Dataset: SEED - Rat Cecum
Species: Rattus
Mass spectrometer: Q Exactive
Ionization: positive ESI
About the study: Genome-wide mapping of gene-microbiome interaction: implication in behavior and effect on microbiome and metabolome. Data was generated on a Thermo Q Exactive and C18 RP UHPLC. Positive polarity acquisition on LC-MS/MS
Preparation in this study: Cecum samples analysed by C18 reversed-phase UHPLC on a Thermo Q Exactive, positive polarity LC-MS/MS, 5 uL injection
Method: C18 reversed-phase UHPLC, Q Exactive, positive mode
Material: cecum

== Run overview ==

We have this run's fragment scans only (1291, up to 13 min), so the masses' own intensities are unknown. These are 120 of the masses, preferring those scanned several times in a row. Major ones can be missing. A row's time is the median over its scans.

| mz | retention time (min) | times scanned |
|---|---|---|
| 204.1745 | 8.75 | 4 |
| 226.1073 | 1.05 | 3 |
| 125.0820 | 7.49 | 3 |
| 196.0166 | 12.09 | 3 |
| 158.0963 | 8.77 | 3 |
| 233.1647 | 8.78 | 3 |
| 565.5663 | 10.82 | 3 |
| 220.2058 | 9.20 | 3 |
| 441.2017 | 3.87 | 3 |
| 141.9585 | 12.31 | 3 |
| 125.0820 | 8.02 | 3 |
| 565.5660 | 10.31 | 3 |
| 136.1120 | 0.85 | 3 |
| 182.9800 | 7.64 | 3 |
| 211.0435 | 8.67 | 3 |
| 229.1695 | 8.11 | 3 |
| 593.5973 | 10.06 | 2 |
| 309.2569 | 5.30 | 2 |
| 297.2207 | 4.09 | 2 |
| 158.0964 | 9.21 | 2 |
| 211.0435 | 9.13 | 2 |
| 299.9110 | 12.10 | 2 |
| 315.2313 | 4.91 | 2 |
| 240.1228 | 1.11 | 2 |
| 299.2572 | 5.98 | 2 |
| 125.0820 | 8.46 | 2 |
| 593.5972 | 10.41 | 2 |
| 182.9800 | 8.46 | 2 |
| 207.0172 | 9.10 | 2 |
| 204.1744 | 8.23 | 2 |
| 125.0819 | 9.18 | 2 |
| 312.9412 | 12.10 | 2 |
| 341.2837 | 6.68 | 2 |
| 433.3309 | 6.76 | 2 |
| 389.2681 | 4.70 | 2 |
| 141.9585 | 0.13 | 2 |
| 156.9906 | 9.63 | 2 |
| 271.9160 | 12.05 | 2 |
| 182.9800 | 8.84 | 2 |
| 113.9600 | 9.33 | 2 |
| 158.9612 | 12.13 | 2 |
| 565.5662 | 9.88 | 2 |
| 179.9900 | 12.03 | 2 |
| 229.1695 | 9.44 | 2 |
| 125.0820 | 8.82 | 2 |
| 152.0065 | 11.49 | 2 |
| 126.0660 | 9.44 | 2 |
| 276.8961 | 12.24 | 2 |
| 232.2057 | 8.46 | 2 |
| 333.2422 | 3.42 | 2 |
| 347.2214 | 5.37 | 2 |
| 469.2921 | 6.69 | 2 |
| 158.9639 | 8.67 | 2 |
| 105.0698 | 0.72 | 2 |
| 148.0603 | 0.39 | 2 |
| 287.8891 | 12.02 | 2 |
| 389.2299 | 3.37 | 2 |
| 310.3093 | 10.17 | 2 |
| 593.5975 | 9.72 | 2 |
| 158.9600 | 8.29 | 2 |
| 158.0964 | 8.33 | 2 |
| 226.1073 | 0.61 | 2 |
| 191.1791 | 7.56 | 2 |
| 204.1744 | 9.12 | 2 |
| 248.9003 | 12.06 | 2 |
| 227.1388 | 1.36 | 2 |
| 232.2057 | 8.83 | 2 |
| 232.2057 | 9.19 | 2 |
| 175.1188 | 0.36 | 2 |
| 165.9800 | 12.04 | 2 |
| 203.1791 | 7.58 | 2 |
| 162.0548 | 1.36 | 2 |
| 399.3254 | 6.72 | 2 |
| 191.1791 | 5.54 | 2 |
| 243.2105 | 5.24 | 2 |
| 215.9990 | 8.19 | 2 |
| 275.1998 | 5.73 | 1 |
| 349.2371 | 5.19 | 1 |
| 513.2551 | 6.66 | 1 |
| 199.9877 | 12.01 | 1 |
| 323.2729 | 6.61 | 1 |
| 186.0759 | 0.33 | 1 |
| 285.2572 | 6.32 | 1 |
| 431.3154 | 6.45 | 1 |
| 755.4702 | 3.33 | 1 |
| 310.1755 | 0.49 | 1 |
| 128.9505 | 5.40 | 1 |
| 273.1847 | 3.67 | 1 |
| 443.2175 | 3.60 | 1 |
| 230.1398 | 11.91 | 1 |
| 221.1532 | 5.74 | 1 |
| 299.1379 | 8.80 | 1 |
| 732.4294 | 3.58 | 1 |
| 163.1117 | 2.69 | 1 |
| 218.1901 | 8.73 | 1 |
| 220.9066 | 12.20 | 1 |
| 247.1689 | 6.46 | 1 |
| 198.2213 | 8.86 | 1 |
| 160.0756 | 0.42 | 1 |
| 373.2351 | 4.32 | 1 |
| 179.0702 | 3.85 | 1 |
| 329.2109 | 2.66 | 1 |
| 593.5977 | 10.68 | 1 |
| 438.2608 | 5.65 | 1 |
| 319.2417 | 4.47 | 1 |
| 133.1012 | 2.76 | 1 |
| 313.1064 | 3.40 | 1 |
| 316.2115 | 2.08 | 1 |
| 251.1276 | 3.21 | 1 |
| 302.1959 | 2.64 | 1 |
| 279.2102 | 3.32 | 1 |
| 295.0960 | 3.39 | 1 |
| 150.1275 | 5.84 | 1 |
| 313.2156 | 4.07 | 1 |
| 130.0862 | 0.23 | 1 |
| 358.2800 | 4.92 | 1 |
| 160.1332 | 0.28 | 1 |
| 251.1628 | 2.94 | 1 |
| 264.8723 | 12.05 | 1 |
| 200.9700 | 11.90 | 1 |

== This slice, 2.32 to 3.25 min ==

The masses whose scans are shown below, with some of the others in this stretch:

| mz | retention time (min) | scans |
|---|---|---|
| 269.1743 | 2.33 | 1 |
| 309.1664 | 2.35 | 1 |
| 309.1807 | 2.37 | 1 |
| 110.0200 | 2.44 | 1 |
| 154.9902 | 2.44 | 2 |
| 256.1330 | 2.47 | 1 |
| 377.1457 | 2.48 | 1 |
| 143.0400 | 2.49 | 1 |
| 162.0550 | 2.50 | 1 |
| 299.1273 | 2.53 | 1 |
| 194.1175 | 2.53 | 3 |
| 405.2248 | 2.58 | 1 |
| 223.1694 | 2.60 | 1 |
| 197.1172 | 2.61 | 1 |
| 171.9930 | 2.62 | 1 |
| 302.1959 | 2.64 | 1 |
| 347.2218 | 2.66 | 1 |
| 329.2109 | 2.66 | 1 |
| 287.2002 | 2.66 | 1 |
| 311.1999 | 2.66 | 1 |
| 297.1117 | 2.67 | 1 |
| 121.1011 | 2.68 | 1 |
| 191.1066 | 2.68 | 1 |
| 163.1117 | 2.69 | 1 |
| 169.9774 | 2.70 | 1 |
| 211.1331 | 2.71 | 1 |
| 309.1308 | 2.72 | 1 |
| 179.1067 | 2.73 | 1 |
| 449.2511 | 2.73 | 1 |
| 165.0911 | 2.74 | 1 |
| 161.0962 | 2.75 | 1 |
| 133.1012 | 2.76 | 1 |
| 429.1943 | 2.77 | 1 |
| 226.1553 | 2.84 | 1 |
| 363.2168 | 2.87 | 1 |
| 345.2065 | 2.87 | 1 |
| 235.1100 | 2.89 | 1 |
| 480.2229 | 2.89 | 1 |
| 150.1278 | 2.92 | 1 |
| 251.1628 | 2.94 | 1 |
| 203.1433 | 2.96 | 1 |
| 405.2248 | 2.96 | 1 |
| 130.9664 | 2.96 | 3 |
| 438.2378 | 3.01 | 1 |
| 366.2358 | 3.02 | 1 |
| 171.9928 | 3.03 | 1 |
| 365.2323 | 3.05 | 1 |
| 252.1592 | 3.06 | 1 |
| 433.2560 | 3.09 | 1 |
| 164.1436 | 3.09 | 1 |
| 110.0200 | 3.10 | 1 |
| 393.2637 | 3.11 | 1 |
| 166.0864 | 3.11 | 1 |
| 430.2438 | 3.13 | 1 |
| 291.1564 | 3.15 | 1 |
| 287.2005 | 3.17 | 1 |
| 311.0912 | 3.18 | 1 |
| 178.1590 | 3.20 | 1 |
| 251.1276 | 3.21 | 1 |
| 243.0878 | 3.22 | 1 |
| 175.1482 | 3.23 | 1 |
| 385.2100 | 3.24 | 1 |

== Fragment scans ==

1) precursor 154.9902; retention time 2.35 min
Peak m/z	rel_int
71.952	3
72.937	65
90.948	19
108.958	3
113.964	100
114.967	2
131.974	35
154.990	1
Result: Reads as inorganic or metal-containing ion.

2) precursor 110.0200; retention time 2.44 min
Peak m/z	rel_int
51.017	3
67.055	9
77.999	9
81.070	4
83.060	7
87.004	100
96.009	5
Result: Reads as inorganic or metal-containing ion. This scan alone may not settle the call.

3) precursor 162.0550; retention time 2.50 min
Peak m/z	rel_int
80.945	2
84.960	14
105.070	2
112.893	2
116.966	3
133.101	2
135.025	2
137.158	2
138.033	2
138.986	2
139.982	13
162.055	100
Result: Best ion formula, uncertain: C9H8NO2+. This scan alone may not settle the call.

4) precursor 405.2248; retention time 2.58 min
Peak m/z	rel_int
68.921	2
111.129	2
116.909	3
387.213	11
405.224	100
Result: Likely formula C21H34O6 ([M+Na]+, ion C21H34NaO6+).
Possible structures for C21H34O6 [M+Na]+ (probability):
- Stemphyloxin I, CCC(CO)C1C(C)(O)C(=O)C2CC(C)(O)CC(C)C2C1(C)C(=O)C=CO: 0.33
- Bicycloalternarene B, CC(=CCCC(C)(O)C1CC2=C(CCC(O)C2=O)O1)CCC(O)C(C)(C)O: 0.06
- Bicycloalternarene A, CC(C)=CCCC(C)(O)C(O)CCC(C)(O)C1CC2=C(CCC(O)C2=O)O1: 0.04
- not listed: 0.57

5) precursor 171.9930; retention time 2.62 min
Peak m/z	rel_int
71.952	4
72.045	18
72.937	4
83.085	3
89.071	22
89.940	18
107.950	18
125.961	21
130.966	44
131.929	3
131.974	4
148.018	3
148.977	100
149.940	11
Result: Reads as inorganic or metal-containing ion.

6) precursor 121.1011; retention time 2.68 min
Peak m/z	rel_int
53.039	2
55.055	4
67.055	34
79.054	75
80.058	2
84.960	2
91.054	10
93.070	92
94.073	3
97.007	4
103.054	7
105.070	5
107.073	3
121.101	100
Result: The ion is C9H13+.

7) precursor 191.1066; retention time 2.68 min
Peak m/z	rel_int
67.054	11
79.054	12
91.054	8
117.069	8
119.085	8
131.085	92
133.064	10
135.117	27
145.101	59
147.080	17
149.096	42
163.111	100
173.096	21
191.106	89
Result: The ion is C12H15O2+.

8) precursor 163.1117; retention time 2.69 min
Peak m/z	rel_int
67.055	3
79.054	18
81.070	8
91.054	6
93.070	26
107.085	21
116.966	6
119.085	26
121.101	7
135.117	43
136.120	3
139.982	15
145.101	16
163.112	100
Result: The ion is C11H15O+.

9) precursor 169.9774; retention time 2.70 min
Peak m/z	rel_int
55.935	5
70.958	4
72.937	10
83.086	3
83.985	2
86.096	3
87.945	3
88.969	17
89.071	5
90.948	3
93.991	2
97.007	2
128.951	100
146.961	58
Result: Reads as inorganic or metal-containing ion.

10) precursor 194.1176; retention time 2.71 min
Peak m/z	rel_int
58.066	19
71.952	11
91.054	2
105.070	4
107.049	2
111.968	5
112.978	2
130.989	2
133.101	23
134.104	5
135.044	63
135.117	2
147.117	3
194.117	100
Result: Neutral losses: C3H9N to 135.044. [M]+ of C11H16NO2; best candidate, uncertain: (4-carboxyphenyl)methyl-trimethylazanium, C[N+](C)(C)Cc1ccc(C(=O)O)cc1.
Possible structures for C11H16NO2 [M]+ (probability):
- (4-carboxyphenyl)methyl-trimethylazanium, C[N+](C)(C)Cc1ccc(C(=O)O)cc1: 0.54
- (3-carboxyphenyl)methyl-trimethylazanium, C[N+](C)(C)Cc1cccc(C(=O)O)c1: 0.06
- not listed: 0.40

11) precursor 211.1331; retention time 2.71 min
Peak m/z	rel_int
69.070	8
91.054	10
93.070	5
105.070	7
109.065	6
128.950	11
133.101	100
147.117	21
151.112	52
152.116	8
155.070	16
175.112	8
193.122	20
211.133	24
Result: C12H18O3, seen as [M+H]+. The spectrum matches Jasmonic acid, CCC=CCC1C(=O)CCC1CC(=O)O (MSI level 2).

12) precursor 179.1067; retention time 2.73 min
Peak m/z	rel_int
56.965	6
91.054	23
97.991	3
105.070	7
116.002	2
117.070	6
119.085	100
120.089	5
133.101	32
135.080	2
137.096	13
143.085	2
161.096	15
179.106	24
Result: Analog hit: 3-hydroxy-4,6-nonadienoic acid | CCC=CC=CC(O)CC(=O)O | [M+H-H2O]+ | delta +26.0157 | +C2H2. That gives C11H15O2+. Likely change: C2H2 more (two carbons and a double bond). Treat the relationship as a lead only.

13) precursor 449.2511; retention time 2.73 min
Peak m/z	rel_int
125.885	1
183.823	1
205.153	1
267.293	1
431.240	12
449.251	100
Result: Neutral losses: H2O to 431.240. Best ion formula, uncertain: C23H38NaO7+.

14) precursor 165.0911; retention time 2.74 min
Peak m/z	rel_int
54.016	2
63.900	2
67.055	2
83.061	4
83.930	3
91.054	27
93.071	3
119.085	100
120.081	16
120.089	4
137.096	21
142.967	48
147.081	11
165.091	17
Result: Neutral losses: H2O to 147.081, CO to 137.096, CH2O2 to 119.085. By mass alone: 137.096 C9H13O+, 120.081 C8H10N+, 119.085 C9H11+, 91.054 C7H7+. Commonly read as 120.081 (phenylalanine immonium), 91.054 (benzyl or tropylium), though other structures fit. Formula: undetermined. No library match.

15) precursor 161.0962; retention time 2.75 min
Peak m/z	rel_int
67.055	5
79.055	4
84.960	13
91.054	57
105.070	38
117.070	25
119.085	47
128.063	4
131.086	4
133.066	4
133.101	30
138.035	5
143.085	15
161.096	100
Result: The ion is C11H13O+.

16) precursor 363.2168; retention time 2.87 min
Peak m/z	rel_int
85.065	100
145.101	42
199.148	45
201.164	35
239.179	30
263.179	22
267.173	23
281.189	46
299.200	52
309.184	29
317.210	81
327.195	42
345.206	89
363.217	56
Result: Likely formula C21H30O5 ([M+H]+, ion C21H31O5+).
Possible structures for C21H30O5 [M+H]+ (probability):
- 5beta-Dihydroaldosterone, CC12CCC(=O)CC1CCC1C2C(O)CC2(C=O)C(C(=O)CO)CCC12: 0.10
- CC(=O)C1CCC2C3CCC4CC(=O)CCC4(C)C3C(O)CC12C(=O)O: 0.05
- not listed: 0.85

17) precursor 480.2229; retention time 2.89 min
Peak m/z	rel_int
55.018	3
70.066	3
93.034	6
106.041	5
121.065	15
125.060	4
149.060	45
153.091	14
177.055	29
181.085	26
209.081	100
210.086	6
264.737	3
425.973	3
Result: Likely formula C24H30O9 ([M+NH4]+, ion C24H34NO9+).

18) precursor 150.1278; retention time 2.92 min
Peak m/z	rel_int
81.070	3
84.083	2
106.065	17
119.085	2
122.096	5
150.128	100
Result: The ion is C10H16N+.

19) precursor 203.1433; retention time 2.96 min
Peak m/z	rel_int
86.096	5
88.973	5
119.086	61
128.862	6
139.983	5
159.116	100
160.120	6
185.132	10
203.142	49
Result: The ion is C14H19O+.

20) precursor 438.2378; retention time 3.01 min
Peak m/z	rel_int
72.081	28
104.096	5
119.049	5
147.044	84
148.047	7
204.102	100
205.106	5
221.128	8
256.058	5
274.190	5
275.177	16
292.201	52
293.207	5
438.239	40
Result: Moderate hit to Dicoumaroyl Spermidine, C(CCNC(=O)C=Cc1ccc(O)cc1)NCCCCNC(=O)C=Cc1ccc(O)cc1; C25H31N3O4 as [M+H]+. The formula is firmer than the structure.

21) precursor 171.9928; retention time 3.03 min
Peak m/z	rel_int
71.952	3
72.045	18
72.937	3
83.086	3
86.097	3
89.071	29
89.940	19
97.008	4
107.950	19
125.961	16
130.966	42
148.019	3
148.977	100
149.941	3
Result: Reads as inorganic or metal-containing ion.

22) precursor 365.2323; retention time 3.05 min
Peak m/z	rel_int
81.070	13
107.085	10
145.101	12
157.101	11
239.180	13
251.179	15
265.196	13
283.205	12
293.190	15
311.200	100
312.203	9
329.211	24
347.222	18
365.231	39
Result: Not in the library, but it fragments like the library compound (CC(CCC(=O)O)C1CCC2C3C(=O)C(O)C4CC(O)CCC4(C)C3CCC12C) offset by -42.0470 = -C3H6. Likely C21H32O5, observed as [M+H]+. The formula is firmer than the structure.

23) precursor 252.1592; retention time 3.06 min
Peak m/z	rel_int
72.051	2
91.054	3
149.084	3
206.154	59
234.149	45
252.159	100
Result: Likely formula C14H21NO3 ([M+H]+, ion C14H22NO3+).
Possible structures for C14H21NO3 [M+H]+ (probability):
- CC(C)CC(NCCc1ccc(O)cc1)C(=O)O: 0.10
- 8-(5-hydroxy-6-methyl-2-pyridinyl)octanoic acid, Cc1nc(CCCCCCCC(=O)O)ccc1O: 0.06
- 2-[(2-hydroxy-2-phenylethyl)amino]-4-methylpentanoic acid, CC(C)CC(NCC(O)c1ccccc1)C(=O)O: 0.05
- not listed: 0.79

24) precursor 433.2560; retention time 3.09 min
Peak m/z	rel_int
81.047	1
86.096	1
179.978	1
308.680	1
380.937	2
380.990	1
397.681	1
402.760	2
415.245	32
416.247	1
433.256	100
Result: Neutral losses: H2O to 415.245. [M+Na]+ of C23H38O6; best candidate, uncertain: ornoprostil, CCCCC(C)CC(O)C=CC1C(O)CC(=O)C1CC(=O)CCCCC(=O)OC.
Possible structures for C23H38O6 [M+Na]+ (probability):
- ornoprostil, CCCCC(C)CC(O)C=CC1C(O)CC(=O)C1CC(=O)CCCCC(=O)OC: 0.52
- not listed: 0.48

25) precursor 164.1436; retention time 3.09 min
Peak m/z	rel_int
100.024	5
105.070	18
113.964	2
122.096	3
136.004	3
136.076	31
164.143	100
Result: Neutral losses: C3H9N to 105.070. The ion is C11H18N+. This scan alone may not settle the call.

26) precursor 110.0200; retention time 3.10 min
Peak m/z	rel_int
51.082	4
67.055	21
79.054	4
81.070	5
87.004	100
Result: Reads as inorganic or metal-containing ion. This scan alone may not settle the call.

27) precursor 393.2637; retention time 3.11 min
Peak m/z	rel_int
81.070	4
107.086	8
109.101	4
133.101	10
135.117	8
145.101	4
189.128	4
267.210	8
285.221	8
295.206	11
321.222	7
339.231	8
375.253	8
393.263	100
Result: Best ion formula, uncertain: C23H37O5+.

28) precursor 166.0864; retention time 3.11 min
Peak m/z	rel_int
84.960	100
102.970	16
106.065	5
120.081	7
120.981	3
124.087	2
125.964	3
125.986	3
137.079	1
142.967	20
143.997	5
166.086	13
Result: The ion is C9H12NO2+. Much of the strong signal is not assigned to this ion.

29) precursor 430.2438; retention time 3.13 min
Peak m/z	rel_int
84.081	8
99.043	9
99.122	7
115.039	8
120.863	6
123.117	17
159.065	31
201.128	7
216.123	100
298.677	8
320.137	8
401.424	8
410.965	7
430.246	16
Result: Likely COC(=O)CCC(=O)OCCN1C(C)(C)CC(OC(=O)CCC(=O)OC)CC1(C)C (C21H35NO8, [M+H]+).
Possible structures for C21H35NO8 [M+H]+ (probability):
- COC(=O)CCC(=O)OCCN1C(C)(C)CC(OC(=O)CCC(=O)OC)CC1(C)C: 0.75
- not listed: 0.25

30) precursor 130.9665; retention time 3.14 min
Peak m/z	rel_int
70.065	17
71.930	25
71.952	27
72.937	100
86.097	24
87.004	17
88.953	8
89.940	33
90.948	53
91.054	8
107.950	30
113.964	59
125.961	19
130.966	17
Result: Reads as inorganic or metal-containing ion.

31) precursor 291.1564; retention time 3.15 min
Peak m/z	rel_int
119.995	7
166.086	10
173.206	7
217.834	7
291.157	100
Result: Best ion formula, uncertain: C15H24NaO4+. This scan alone may not settle the call.

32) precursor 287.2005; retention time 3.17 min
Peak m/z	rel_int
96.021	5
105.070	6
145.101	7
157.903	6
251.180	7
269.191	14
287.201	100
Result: Likely formula C19H26O2 ([M+H]+, ion C19H27O2+).
Possible structures (probability):
- androst-5-ene-3,17-dione, CC12CCC3C(CC=C4CC(=O)CCC43C)C1CCC2=O as [M+H]+: 0.46
- CC12CCC3C(CC=C4CCC=C(O)C43C)C1CCC2=O as [M+H]+: 0.07
- 7a hydroxy dhea, CC12CCC3C(C(O)C=C4CC(O)CCC43C)C1CCC2=O as [M+H-H2O]+: 0.05
- not listed: 0.42

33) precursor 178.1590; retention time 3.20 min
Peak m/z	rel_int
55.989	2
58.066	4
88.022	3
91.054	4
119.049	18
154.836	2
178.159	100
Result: Best ion formula, uncertain: C12H20N+.

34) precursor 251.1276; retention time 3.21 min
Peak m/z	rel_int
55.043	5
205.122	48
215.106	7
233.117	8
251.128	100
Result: Neutral losses: H2O to 233.117, 2 H2O to 215.106, CH2O2 to 205.122. Likely formula C14H18O4 ([M+H]+, ion C14H19O4+).
Possible structures for C14H18O4 [M+H]+ (probability):
- Trolox, Cc1c(C)c2c(c(C)c1O)CCC(C)(C(=O)O)O2: 0.38
- Cc1c(C)c2c(c(C)c1O)C(C(=O)O)C(C)(C)O2: 0.10
- Cc1c(C)c2c(c(C)c1O)CC(C)C(C(=O)O)O2: 0.05
- not listed: 0.47

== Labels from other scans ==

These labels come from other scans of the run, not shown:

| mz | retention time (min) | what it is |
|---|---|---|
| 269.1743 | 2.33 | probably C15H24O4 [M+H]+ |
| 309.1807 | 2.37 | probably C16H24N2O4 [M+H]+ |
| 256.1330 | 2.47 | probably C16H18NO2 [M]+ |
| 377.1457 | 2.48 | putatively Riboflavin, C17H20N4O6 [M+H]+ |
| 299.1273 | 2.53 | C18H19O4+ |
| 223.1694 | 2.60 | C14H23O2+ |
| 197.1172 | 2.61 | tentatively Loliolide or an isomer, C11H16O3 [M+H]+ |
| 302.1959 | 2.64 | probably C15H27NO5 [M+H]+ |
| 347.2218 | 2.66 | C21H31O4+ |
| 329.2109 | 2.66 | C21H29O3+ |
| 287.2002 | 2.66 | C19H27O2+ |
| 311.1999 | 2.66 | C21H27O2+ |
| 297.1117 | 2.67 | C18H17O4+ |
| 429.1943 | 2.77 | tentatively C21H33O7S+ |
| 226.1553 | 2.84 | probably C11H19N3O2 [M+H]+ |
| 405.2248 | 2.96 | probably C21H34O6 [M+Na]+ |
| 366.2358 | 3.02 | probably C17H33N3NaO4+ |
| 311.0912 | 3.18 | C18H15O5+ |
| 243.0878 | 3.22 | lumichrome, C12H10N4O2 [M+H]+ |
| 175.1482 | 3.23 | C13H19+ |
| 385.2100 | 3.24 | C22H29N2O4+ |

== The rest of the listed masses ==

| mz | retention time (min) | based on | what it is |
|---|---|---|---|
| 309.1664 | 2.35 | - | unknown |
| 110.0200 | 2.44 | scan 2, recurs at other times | probably an inorganic or metal-containing ion (perhaps background, or a peak's tail) |
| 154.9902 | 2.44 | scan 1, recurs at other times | probably an inorganic or metal-containing ion (perhaps background, or a peak's tail) |
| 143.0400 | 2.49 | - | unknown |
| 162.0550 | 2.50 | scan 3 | tentatively C9H8NO2+ |
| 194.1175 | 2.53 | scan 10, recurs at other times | tentatively (4-carboxyphenyl)methyl-trimethylazanium, C11H16NO2 [M]+, usually a lab contaminant (perhaps background, or a peak's tail) |
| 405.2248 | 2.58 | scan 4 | probably C21H34O6 [M+Na]+ |
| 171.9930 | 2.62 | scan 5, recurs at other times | probably an inorganic or metal-containing ion (perhaps background, or a peak's tail) |
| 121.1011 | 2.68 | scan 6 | C9H13+ |
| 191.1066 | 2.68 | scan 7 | C12H15O2+ |
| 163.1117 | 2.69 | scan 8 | C11H15O+ |
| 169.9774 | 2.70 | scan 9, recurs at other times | probably an inorganic or metal-containing ion (perhaps background, or a peak's tail) |
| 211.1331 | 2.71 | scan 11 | putatively Jasmonic acid, C12H18O3 [M+H]+ |
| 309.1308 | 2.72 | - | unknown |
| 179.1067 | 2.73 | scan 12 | C11H15O2+ |
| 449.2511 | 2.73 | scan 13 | tentatively C23H38NaO7+ |
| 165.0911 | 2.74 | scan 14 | unknown |
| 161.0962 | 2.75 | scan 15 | C11H13O+ |
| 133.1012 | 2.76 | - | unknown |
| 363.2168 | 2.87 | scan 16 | probably C21H30O5 [M+H]+ |
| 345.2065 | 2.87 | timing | probably [M+H-H2O]+ of the molecule that gives 363.2168 (C21H30O5) |
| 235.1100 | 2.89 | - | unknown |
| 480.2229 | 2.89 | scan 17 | probably C24H30O9 [M+NH4]+ |
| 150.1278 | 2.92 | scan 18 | C10H16N+ |
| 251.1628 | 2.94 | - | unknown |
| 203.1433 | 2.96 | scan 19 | C14H19O+ |
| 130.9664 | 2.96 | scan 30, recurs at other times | probably an inorganic or metal-containing ion (perhaps background, or a peak's tail) |
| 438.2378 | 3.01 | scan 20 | tentatively Dicoumaroyl Spermidine or an isomer, C25H31N3O4 [M+H]+ |
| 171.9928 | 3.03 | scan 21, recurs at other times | probably an inorganic or metal-containing ion (perhaps background, or a peak's tail) |
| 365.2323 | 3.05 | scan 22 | probably C21H32O5 [M+H]+ |
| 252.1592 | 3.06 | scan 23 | probably C14H21NO3 [M+H]+ |
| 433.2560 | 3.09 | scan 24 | tentatively ornoprostil, C23H38O6 [M+Na]+ |
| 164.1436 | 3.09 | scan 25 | probably C11H18N+ |
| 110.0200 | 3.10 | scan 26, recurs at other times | probably an inorganic or metal-containing ion (perhaps background, or a peak's tail) |
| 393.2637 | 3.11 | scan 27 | tentatively C23H37O5+ |
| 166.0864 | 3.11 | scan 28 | probably C9H12NO2+ (the spectrum may be mixed) |
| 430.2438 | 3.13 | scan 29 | likely COC(=O)CCC(=O)OCCN1C(C)(C)CC(OC(=O)CCC(=O)OC)CC1(C)C, C21H35NO8 [M+H]+, usually a lab contaminant |
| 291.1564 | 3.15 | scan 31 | tentatively C15H24NaO4+ |
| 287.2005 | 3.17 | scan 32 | probably C19H26O2 [M+H]+ |
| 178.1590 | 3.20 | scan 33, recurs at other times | tentatively C12H20N+ (perhaps background, or a peak's tail) |
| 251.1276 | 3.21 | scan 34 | probably C14H18O4 [M+H]+ |

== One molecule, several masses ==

- At 2.87 min, 2 masses probably come from one molecule, C21H30O5: 363.2168 [M+H]+ and 345.2065 [M+H-H2O]+.